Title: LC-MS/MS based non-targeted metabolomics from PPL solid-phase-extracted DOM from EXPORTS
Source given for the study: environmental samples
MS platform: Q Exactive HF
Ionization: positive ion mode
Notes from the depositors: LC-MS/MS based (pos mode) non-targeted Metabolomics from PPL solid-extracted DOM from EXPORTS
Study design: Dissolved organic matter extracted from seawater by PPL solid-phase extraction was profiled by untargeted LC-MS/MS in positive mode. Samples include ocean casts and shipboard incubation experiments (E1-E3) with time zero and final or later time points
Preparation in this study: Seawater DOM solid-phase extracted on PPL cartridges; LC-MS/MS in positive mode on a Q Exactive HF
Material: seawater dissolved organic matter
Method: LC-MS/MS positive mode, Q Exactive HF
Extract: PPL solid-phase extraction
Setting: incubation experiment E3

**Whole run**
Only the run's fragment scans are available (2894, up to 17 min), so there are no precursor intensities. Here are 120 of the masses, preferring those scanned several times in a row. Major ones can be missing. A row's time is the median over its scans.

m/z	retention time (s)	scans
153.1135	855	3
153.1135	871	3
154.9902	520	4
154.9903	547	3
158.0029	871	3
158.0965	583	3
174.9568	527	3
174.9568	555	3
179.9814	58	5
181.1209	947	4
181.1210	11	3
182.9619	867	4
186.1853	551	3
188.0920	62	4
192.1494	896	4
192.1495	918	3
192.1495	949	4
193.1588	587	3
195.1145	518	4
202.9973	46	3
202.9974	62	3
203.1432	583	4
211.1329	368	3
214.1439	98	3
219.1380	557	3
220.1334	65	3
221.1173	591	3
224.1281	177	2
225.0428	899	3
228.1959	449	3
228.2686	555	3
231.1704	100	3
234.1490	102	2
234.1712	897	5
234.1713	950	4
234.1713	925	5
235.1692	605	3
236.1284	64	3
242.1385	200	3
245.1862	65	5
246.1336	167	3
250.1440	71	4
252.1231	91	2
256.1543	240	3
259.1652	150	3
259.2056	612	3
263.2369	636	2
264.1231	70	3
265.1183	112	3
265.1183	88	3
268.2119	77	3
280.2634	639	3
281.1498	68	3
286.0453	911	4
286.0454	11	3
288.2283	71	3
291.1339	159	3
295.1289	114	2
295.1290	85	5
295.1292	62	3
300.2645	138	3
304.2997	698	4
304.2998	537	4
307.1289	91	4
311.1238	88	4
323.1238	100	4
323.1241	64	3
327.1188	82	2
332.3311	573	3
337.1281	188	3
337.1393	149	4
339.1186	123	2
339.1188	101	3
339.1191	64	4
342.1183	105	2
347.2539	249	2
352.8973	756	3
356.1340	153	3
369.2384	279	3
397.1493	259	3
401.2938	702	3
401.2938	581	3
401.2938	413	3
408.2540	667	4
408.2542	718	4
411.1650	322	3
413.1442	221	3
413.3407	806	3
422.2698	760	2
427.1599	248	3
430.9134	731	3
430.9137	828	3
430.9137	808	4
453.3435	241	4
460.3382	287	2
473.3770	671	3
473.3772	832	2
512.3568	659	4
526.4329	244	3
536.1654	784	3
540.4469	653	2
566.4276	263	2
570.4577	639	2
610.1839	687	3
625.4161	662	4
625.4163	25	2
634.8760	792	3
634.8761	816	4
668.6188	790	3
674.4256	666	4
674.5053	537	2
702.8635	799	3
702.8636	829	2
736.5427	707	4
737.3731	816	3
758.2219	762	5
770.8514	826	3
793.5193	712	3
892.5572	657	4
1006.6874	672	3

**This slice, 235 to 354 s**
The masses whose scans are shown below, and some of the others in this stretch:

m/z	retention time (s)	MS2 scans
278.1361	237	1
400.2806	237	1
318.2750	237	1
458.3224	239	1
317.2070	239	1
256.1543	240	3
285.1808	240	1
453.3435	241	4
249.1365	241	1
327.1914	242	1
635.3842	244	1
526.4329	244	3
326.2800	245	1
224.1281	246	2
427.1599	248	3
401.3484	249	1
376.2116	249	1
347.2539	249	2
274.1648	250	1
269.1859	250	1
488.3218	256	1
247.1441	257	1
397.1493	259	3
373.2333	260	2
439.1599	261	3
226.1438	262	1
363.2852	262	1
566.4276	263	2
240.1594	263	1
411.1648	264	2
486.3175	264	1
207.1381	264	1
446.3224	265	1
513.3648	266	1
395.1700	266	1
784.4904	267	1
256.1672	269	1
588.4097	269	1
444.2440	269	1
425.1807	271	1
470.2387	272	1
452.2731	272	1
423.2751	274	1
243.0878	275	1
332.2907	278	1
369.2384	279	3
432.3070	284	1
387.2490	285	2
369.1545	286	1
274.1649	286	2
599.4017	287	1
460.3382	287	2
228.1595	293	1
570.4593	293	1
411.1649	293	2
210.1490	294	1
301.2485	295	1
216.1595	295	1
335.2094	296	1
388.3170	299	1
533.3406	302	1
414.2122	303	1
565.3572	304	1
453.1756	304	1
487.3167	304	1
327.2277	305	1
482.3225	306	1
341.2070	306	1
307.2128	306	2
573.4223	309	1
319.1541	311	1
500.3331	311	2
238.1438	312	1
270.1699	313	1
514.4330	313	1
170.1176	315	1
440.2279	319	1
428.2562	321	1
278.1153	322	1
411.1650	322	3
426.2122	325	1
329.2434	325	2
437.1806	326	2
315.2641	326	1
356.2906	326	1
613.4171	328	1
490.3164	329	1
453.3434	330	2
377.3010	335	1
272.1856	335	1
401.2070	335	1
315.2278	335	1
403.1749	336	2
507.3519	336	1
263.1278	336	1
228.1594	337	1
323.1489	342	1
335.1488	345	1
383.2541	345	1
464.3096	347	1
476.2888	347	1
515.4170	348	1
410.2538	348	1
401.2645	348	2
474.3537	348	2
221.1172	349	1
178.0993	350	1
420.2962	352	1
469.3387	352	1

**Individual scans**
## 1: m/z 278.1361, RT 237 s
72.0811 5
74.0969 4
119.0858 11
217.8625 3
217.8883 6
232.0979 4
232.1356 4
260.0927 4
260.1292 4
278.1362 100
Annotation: Composition C13H21NNaO4+; not identified further. Another ion of the same compound would help confirm this.

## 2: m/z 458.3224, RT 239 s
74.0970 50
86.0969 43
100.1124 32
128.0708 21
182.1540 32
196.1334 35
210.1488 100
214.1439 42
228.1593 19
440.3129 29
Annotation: Likely formula C23H43N3O6 ([M+H]+, ion C23H44N3O6+). Confidence 0.90.
Assigned peaks:
- 74.0970 C4H12N+
- 86.0969 C5H12N+
- 100.1124 C6H14N+
- 128.0708 C6H10NO2+
- 182.1540 C11H20NO+
- 196.1334 C11H18NO2+
- 210.1488 C12H20NO2+
- 214.1439 C11H20NO3+
- 228.1593 C12H22NO3+
- 440.3129 C23H42N3O5+

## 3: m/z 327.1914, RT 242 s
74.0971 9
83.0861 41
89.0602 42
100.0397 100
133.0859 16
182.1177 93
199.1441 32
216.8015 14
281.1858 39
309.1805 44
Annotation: Composition C16H27N2O5+; not identified further. Confidence 0.99.
Assigned peaks:
- 74.0971 C4H12N+
- 83.0861 C6H11+
- 89.0602 C4H9O2+
- 100.0397 C4H6NO2+
- 133.0859 C6H13O3+
- 182.1177 C10H16NO2+
- 199.1441 C10H19N2O2+

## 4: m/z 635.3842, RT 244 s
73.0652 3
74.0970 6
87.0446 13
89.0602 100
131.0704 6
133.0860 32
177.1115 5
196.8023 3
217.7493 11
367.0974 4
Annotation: Likely HO-PEG14-OH, OCCOCCOCCOCCOCCOCCOCCOCCOCCOCCOCCOCCOCCOCCO (C28H58O15, [M+H]+). Confidence 0.82. Class: Organooxygen compounds.
Chance of each structure for C28H58O15 [M+H]+:
- 0.82 HO-PEG14-OH, OCCOCCOCCOCCOCCOCCOCCOCCOCCOCCOCCOCCOCCOCCO
- 0.18 not listed
Assigned peaks:
- 87.0446 C4H7O2+
- 89.0602 C4H9O2+ (piece *CCOCCO)
- 131.0704 C6H11O3+
- 133.0860 C6H13O3+ (piece *CCOCCOCCO)

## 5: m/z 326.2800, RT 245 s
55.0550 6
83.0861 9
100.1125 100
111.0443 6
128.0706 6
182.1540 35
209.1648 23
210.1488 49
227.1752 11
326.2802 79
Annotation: Likely formula C18H35N3O2 ([M+H]+, ion C18H36N3O2+). Confidence 0.82.
Chance of each structure for C18H35N3O2 [M+H]+:
- 0.13 C=CCCCCNC(=O)CCCCC(=O)NCCCCCCN (in silico)
- 0.87 not listed
Assigned peaks:
- 55.0550 C4H7+
- 83.0861 C6H11+
- 100.1125 C6H14N+
- 111.0443 C6H7O2+
- 128.0706 C6H10NO2+
- 182.1540 C11H20NO+
- 209.1648 C12H21N2O+
- 210.1488 C12H20NO2+
- 227.1752 C12H23N2O2+
- 326.2802 C18H36N3O2+ precursor

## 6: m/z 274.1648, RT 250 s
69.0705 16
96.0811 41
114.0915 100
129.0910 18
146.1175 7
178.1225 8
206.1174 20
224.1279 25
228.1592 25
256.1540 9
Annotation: Composition C13H24NO5+; not identified further. Confidence 1.00. Class: Fatty Acyls.
Assigned peaks:
- 69.0705 C5H9+
- 96.0811 C6H10N+
- 114.0915 C6H12NO+
- 129.0910 C7H13O2+
- 146.1175 C7H16NO2+
- 178.1225 C11H16NO+
- 206.1174 C12H16NO2+
- 224.1279 C12H18NO3+
- 228.1592 C12H22NO3+

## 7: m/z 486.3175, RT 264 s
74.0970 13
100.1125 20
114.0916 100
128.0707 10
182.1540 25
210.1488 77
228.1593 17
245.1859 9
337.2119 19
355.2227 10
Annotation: Tentatively O=C(O)CCCCCNC(=O)CCCCCNC(=O)CCCCCNC(=O)CCCCC(=O)O or a related isomer (C24H43N3O7, [M+H]+). Confidence 0.51. Class: Carboxylic acids and derivatives.
Chance of each structure for C24H43N3O7 [M+H]+:
- 0.18 O=C(O)CCCCCNC(=O)CCCCCNC(=O)CCCCCNC(=O)CCCCC(=O)O
- 0.82 not listed
Assigned peaks:
- 74.0970 C4H12N+
- 100.1125 C6H14N+
- 114.0916 C6H12NO+
- 128.0707 C6H10NO2+
- 182.1540 C11H20NO+
- 210.1488 C12H20NO2+
- 228.1593 C12H22NO3+
- 245.1859 C12H25N2O3+
- 355.2227 C18H31N2O5+

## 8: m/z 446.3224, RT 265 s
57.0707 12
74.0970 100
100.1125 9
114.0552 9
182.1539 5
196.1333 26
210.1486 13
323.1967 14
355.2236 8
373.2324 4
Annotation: Likely formula C22H40N2O6 ([M+NH4]+, ion C22H44N3O6+). Confidence 0.72. Class: Fatty Acyls. A better scan would help confirm this.
Assigned peaks:
- 57.0707 C4H9+
- 74.0970 C4H12N+
- 100.1125 C6H14N+
- 114.0552 C5H8NO2+
- 182.1539 C11H20NO+
- 196.1333 C11H18NO2+
- 210.1486 C12H20NO2+

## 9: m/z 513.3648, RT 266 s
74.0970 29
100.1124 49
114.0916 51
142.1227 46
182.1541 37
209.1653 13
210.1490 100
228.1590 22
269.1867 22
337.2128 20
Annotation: Likely formula C26H48N4O6 ([M+H]+, ion C26H49N4O6+). Confidence 0.95. Class: Fatty Acyls.
Assigned peaks:
- 74.0970 C4H12N+
- 100.1124 C6H14N+
- 114.0916 C6H12NO+
- 142.1227 C8H16NO+
- 182.1541 C11H20NO+
- 209.1653 C12H21N2O+
- 210.1490 C12H20NO2+
- 269.1867 C14H25N2O3+
- 337.2128 C18H29N2O4+

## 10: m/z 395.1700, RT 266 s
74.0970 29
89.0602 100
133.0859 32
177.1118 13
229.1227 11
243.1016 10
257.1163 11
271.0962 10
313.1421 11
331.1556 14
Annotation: Likely formula C20H26O8 ([M+H]+, ion C20H27O8+). Confidence 0.98.
Assigned peaks:
- 89.0602 C4H9O2+
- 133.0859 C6H13O3+
- 177.1118 C8H17O4+
- 229.1227 C15H17O2+
- 243.1016 C15H15O3+
- 331.1556 C19H23O5+

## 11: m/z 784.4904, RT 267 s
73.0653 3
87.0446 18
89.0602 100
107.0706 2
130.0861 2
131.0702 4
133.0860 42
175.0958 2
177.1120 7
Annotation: Likely HO-PEG17-OH, OCCOCCOCCOCCOCCOCCOCCOCCOCCOCCOCCOCCOCCOCCOCCOCCOCCO (C34H70O18, [M+NH4]+). Confidence 0.87.
Chance of each structure for C34H70O18 [M+NH4]+:
- 0.87 HO-PEG17-OH, OCCOCCOCCOCCOCCOCCOCCOCCOCCOCCOCCOCCOCCOCCOCCOCCOCCO
- 0.13 not listed
Assigned peaks:
- 87.0446 C4H7O2+
- 89.0602 C4H9O2+ (piece *CCOCCO)
- 131.0702 C6H11O3+
- 133.0860 C6H13O3+ (piece *CCOCCOCCO)
- 177.1120 C8H17O4+ (piece *CCOCCOCCOCCO)

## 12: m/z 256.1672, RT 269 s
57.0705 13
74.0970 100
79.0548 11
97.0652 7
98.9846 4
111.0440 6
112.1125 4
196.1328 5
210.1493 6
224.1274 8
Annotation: Ion formula probably C17H22NO+. Confidence 0.67.
Assigned peaks:
- 57.0705 C4H9+
- 74.0970 C4H12N+
- 79.0548 C6H7+
- 97.0652 C6H9O+
- 112.1125 C7H14N+

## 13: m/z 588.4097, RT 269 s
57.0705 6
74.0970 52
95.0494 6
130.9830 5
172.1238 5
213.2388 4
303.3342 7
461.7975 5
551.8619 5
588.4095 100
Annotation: Likely formula C30H55N5O5 ([M+Na]+, ion C30H55N5NaO5+). Confidence 0.89. Class: Lactams. Another ion of the same compound would help confirm this.
Assigned peaks:
- 57.0705 C4H9+
- 74.0970 C4H12N+
- 95.0494 C6H7O+
- 588.4095 C30H55N5NaO5+ precursor

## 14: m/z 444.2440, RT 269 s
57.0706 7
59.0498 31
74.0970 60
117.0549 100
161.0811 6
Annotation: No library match. No confident formula. Small ions: 161.0811 C7H13O4+, 117.0549 C5H9O3+, 74.0970 C4H12N+, 57.0706 C4H9+.

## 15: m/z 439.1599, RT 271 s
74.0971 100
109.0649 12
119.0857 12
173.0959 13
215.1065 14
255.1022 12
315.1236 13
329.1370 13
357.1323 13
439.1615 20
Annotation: Ion formula probably C21H27O10+. Confidence 0.81.
Assigned peaks:
- 109.0649 C7H9O+
- 119.0857 C9H11+
- 173.0959 C12H13O+
- 215.1065 C14H15O2+
- 255.1022 C16H15O3+
- 315.1236 C18H19O5+
- 439.1615 C21H27O10+ precursor

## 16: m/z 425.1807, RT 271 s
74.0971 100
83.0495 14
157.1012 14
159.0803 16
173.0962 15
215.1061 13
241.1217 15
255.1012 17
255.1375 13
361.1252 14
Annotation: Ion formula probably C21H29O9+.

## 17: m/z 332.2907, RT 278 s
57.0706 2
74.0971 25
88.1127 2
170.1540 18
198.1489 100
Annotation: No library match. No confident formula. Small ions: 170.1540 C10H20NO+, 74.0971 C4H12N+.

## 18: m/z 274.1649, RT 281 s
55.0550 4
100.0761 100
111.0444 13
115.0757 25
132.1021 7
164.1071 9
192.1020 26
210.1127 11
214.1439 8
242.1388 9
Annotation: Composition C13H24NO5+; not identified further. Confidence 1.00.
Assigned peaks:
- 55.0550 C4H7+
- 100.0761 C5H10NO+
- 111.0444 C6H7O2+
- 115.0757 C6H11O2+
- 132.1021 C6H14NO2+
- 164.1071 C10H14NO+
- 192.1020 C11H14NO2+
- 210.1127 C11H16NO3+
- 214.1439 C11H20NO3+
- 242.1388 C12H20NO4+

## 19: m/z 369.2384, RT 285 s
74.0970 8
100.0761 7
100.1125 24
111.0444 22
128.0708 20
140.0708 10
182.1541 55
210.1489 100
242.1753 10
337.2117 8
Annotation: Composition C19H33N2O5+; not identified further. Confidence 0.99.
Assigned peaks:
- 74.0970 C4H12N+
- 100.0761 C5H10NO+
- 100.1125 C6H14N+
- 111.0444 C6H7O2+
- 128.0708 C6H10NO2+
- 140.0708 C7H10NO2+
- 182.1541 C11H20NO+
- 210.1489 C12H20NO2+
- 242.1753 C13H24NO3+

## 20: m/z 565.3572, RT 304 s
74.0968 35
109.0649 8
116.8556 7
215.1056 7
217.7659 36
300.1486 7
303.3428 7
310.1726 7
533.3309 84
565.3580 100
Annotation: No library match. No confident formula. Small ions: 109.0649 C7H9O+, 74.0968 C4H12N+.

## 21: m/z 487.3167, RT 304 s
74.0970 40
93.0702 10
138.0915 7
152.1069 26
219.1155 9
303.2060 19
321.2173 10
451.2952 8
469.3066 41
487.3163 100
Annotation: Composition C28H43N2O5+; not identified further. Confidence 0.98.
Assigned peaks:
- 74.0970 C4H12N+
- 93.0702 C7H9+
- 138.0915 C8H12NO+
- 152.1069 C9H14NO+
- 321.2173 C18H29N2O3+
- 469.3066 C28H41N2O4+
- 487.3163 C28H43N2O5+ precursor

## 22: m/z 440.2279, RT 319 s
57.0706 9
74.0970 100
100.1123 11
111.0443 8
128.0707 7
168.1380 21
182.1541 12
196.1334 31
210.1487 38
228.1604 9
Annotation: Ion formula probably C22H34NO8+. Confidence 0.85.
Chance of each structure for C22H30O8 [M+NH4]+:
- 0.23 Valtrate, CC(=O)OCC1=COC(OC(=O)CC(C)C)C2C1=CC(OC(=O)CC(C)C)C21CO1
- 0.77 not listed
Assigned peaks:
- 57.0706 C4H9+
- 74.0970 C4H12N+
- 100.1123 C6H14N+
- 111.0443 C6H7O2+
- 128.0707 C6H10NO2+
- 168.1380 C10H18NO+
- 182.1541 C11H20NO+
- 196.1334 C11H18NO2+
- 210.1487 C12H20NO2+
- 228.1604 C12H22NO3+

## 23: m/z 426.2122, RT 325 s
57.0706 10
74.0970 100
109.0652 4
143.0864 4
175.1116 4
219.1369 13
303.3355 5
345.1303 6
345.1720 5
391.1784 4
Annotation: Ion formula probably C21H32NO8+. Another ion of the same compound would help confirm this. Confidence 0.89.
Assigned peaks:
- 57.0706 C4H9+
- 143.0864 C11H11+

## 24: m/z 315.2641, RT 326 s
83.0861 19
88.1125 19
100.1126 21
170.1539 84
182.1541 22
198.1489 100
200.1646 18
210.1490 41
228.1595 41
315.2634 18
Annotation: Likely formula C17H34N2O3 ([M+H]+, ion C17H35N2O3+). Confidence 0.91.
Assigned peaks:
- 83.0861 C6H11+
- 88.1125 C5H14N+
- 100.1126 C6H14N+
- 170.1539 C10H20NO+
- 182.1541 C11H20NO+
- 198.1489 C11H20NO2+
- 200.1646 C11H22NO2+
- 228.1595 C12H22NO3+
- 315.2634 C17H35N2O3+ precursor

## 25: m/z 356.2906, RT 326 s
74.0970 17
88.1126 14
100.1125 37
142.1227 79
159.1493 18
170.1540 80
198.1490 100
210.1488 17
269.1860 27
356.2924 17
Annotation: Likely formula C19H37N3O3 ([M+H]+, ion C19H38N3O3+). Confidence 0.98.
Assigned peaks:
- 74.0970 C4H12N+
- 88.1126 C5H14N+
- 100.1125 C6H14N+
- 142.1227 C8H16NO+
- 159.1493 C8H19N2O+
- 170.1540 C10H20NO+
- 198.1490 C11H20NO2+
- 210.1488 C12H20NO2+
- 269.1860 C14H25N2O3+
- 356.2924 C19H38N3O3+ precursor

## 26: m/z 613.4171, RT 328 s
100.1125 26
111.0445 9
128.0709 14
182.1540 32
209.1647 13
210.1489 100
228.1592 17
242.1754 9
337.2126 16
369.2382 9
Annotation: Likely formula C31H56N4O8 ([M+H]+, ion C31H57N4O8+). Confidence 0.91.
Assigned peaks:
- 100.1125 C6H14N+
- 111.0445 C6H7O2+
- 128.0709 C6H10NO2+
- 182.1540 C11H20NO+
- 209.1647 C12H21N2O+
- 210.1489 C12H20NO2+
- 228.1592 C12H22NO3+
- 242.1754 C13H24NO3+
- 337.2126 C18H29N2O4+

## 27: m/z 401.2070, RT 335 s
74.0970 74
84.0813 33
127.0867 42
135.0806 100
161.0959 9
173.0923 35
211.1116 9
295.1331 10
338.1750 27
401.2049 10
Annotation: Likely formula C22H28N2O5 ([M+H]+, ion C22H29N2O5+). Confidence 0.92.
Chance of each structure for C22H28N2O5 [M+H]+:
- 0.21 CC(C)(c1ccc(O)cc1)c1ccc(OC(=O)NCCCCC(N)C(=O)O)cc1 (in silico)
- 0.79 not listed
Assigned peaks:
- 74.0970 C4H12N+
- 84.0813 C5H10N+
- 127.0867 C6H11N2O+
- 135.0806 C9H11O+
- 161.0959 C11H13O+
- 173.0923 C7H13N2O3+
- 211.1116 C15H15O+
- 295.1331 C19H19O3+
- 338.1750 C21H24NO3+
- 401.2049 C22H29N2O5+ precursor

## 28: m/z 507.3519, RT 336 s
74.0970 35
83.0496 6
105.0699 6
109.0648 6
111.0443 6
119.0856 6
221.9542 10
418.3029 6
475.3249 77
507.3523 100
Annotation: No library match. No confident formula. Small ions: 119.0856 C9H11+, 111.0443 C6H7O2+, 109.0648 C7H9O+, 105.0699 C8H9+, 83.0496 C5H7O+, 74.0970 C4H12N+.

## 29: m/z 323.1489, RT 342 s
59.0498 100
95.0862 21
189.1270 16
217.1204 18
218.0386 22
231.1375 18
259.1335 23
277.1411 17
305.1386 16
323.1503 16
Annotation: Likely formula C17H22O6 ([M+H]+, ion C17H23O6+). Confidence 0.88.
Assigned peaks:
- 59.0498 C3H7O+
- 95.0862 C7H11+
- 189.1270 C13H17O+
- 259.1335 C16H19O3+
- 305.1386 C17H21O5+
- 323.1503 C17H23O6+ precursor

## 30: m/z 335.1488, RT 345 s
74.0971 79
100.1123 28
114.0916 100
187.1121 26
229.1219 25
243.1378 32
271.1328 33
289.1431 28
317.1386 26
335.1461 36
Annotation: Composition C18H23O6+; not identified further. Confidence 1.00.
Assigned peaks:
- 187.1121 C13H15O+
- 243.1378 C16H19O2+
- 271.1328 C17H19O3+
- 317.1386 C18H21O5+
- 335.1461 C18H23O6+ precursor

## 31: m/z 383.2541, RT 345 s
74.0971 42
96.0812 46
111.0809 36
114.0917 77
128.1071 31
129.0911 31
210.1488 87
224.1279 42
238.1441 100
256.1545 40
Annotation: Ion formula probably C20H35N2O5+. Confidence 0.52.
Assigned peaks:
- 74.0971 C4H12N+
- 96.0812 C6H10N+
- 111.0809 C7H11O+
- 114.0917 C6H12NO+
- 128.1071 C7H14NO+
- 129.0911 C7H13O2+
- 210.1488 C12H20NO2+
- 224.1279 C12H18NO3+
- 238.1441 C13H20NO3+
- 256.1545 C13H22NO4+

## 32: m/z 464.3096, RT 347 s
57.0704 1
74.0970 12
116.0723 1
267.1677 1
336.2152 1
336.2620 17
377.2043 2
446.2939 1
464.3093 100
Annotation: Likely formula C23H43N3O5 ([M+Na]+, ion C23H43N3NaO5+). Another ion of the same compound would help confirm this. Confidence 0.90.
Assigned peaks:
- 57.0704 C4H9+
- 74.0970 C4H12N+
- 336.2620 C17H35N3NaO2+
- 464.3093 C23H43N3NaO5+ precursor

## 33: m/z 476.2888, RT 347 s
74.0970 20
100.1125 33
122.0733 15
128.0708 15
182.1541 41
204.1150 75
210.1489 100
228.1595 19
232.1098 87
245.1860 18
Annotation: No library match. No confident formula. Small ions: 128.0708 C6H10NO2+, 100.1125 C6H14N+, 74.0970 C4H12N+.

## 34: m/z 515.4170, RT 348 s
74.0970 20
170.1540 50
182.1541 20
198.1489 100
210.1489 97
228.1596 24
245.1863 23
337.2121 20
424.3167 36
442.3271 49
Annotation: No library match. Candidate ion formulas, none certain: C27H55N4O5+ 0.23. Small ions: 170.1540 C10H20NO+, 74.0970 C4H12N+.

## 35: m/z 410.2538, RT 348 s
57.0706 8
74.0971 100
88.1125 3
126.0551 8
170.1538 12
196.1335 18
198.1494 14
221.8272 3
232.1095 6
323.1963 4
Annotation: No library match. Candidate ion formulas, none certain: C22H36NO6+ 0.72. If C22H36NO6+: peaks explained: 198.1494 C11H20NO2+, 196.1335 C11H18NO2+, 170.1538 C10H20NO+, 57.0706 C4H9+.

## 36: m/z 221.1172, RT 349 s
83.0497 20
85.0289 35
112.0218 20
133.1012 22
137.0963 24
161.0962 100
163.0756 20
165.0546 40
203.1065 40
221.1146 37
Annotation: Likely formula C13H16O3 ([M+H]+, ion C13H17O3+). Confidence 0.82.
Assigned peaks:
- 83.0497 C5H7O+
- 85.0289 C4H5O2+
- 133.1012 C10H13+
- 137.0963 C9H13O+
- 161.0962 C11H13O+
- 163.0756 C10H11O2+
- 165.0546 C9H9O3+
- 203.1065 C13H15O2+

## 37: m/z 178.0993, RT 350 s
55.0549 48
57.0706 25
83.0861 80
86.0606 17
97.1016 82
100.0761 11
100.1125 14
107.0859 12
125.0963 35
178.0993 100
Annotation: Likely formula C8H16ClNO ([M+H]+, ion C8H17ClNO+). Confidence 0.89.
Chance of each structure for C8H16ClNO [M+H]+:
- 0.34 8-chlorooctanamide, NC(=O)CCCCCCCCl
- 0.06 3-chlorooctanamide, CCCCCC(Cl)CC(N)=O
- 0.60 not listed
Assigned peaks:
- 55.0549 C4H7+
- 57.0706 C4H9+
- 83.0861 C6H11+
- 86.0606 C4H8NO+
- 97.1016 C7H13+
- 100.0761 C5H10NO+
- 100.1125 C6H14N+
- 178.0993 C8H17ClNO+ precursor

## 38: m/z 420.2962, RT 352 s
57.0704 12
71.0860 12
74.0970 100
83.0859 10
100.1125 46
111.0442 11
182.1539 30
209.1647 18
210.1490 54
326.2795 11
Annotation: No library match. Candidate ion formulas, none certain: C21H42NO7+ 0.34. Small ions: 111.0442 C6H7O2+, 100.1125 C6H14N+, 83.0859 C6H11+, 74.0970 C4H12N+, 71.0860 C5H11+, 57.0704 C4H9+.

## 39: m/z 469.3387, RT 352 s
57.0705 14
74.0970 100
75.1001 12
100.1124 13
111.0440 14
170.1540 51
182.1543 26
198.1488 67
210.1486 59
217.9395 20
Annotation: Ion formula probably C24H45N4O5+. Another ion of the same compound would help confirm this. Confidence 0.84.
Assigned peaks:
- 57.0705 C4H9+
- 74.0970 C4H12N+
- 100.1124 C6H14N+
- 111.0440 C6H7O2+
- 170.1540 C10H20NO+
- 182.1543 C11H20NO+
- 198.1488 C11H20NO2+
- 210.1486 C12H20NO2+

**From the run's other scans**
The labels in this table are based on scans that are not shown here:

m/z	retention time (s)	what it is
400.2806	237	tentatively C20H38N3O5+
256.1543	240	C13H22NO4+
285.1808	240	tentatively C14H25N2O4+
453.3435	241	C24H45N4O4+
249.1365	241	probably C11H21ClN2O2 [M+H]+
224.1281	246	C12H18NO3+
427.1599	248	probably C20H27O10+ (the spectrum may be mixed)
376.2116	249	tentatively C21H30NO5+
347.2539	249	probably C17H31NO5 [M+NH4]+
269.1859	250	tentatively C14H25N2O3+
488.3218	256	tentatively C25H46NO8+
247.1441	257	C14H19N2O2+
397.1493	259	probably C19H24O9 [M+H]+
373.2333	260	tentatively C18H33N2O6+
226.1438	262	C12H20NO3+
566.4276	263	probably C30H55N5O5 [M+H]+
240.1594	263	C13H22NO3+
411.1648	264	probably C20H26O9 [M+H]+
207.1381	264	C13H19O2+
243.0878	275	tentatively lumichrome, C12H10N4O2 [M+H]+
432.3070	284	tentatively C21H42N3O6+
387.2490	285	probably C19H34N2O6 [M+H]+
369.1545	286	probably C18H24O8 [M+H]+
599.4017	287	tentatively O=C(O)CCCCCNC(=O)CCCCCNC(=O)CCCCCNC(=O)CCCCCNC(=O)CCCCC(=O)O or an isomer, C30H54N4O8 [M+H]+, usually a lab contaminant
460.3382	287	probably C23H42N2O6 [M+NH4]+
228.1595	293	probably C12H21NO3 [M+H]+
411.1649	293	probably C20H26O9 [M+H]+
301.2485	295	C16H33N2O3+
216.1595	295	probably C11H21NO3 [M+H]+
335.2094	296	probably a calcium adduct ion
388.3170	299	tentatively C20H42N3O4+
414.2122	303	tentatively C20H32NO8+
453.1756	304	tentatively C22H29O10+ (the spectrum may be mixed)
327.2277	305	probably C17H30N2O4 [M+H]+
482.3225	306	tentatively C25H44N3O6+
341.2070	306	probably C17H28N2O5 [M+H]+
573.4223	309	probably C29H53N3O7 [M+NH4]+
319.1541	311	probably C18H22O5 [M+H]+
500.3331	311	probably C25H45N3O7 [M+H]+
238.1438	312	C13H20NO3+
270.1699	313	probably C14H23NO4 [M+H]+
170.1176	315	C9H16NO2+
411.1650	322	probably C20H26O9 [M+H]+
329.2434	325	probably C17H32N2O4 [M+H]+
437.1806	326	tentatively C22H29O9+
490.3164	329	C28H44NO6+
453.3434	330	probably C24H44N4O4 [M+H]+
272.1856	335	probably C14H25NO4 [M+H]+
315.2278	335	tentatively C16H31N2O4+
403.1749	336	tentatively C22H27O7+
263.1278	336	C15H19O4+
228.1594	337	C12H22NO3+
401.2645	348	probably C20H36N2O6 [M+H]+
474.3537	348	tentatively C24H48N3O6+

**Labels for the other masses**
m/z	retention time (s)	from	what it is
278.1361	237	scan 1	probably C13H21NNaO4+
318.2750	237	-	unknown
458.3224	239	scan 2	probably C23H43N3O6 [M+H]+
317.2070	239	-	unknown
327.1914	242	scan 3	C16H27N2O5+
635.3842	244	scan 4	likely HO-PEG14-OH, C28H58O15 [M+H]+, usually a lab contaminant
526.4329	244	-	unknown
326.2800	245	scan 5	probably C18H35N3O2 [M+H]+
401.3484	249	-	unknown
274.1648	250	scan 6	C13H24NO5+
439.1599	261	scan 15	tentatively C21H27O10+
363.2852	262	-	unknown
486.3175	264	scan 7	tentatively O=C(O)CCCCCNC(=O)CCCCCNC(=O)CCCCCNC(=O)CCCCC(=O)O or an isomer, C24H43N3O7 [M+H]+, usually a lab contaminant
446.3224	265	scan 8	probably C22H40N2O6 [M+NH4]+
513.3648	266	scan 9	probably C26H48N4O6 [M+H]+
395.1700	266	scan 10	probably C20H26O8 [M+H]+
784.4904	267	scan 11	likely HO-PEG17-OH, C34H70O18 [M+NH4]+, usually a lab contaminant
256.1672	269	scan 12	tentatively C17H22NO+
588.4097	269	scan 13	probably C30H55N5O5 [M+Na]+
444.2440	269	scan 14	unknown
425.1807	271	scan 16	tentatively C21H29O9+
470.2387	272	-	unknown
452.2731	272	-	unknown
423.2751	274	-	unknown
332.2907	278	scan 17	unknown
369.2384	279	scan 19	C19H33N2O5+
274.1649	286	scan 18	C13H24NO5+
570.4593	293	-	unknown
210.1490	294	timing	probably [M+H-H2O]+ of the molecule that gives 228.1595 (C12H21NO3)
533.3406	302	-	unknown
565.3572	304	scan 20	unknown
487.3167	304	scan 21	C28H43N2O5+
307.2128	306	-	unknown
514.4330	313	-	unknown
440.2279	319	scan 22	tentatively C22H34NO8+
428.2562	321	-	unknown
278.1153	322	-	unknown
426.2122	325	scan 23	tentatively C21H32NO8+
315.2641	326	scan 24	probably C17H34N2O3 [M+H]+
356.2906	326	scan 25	probably C19H37N3O3 [M+H]+
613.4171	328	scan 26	probably C31H56N4O8 [M+H]+
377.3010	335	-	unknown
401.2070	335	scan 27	probably C22H28N2O5 [M+H]+
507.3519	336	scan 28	unknown
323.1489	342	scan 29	probably C17H22O6 [M+H]+
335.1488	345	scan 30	C18H23O6+
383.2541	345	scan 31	tentatively C20H35N2O5+
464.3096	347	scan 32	probably C23H43N3O5 [M+Na]+
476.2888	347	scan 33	unknown
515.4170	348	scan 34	unknown
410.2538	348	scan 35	unknown
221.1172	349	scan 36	probably C13H16O3 [M+H]+
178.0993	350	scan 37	probably C8H16ClNO [M+H]+
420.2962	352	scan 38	unknown
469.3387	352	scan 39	tentatively C24H45N4O5+

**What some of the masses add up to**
- At 293 s, 2 masses probably come from one molecule, C12H21NO3: 228.1595 [M+H]+ and 210.1490 [M+H-H2O]+.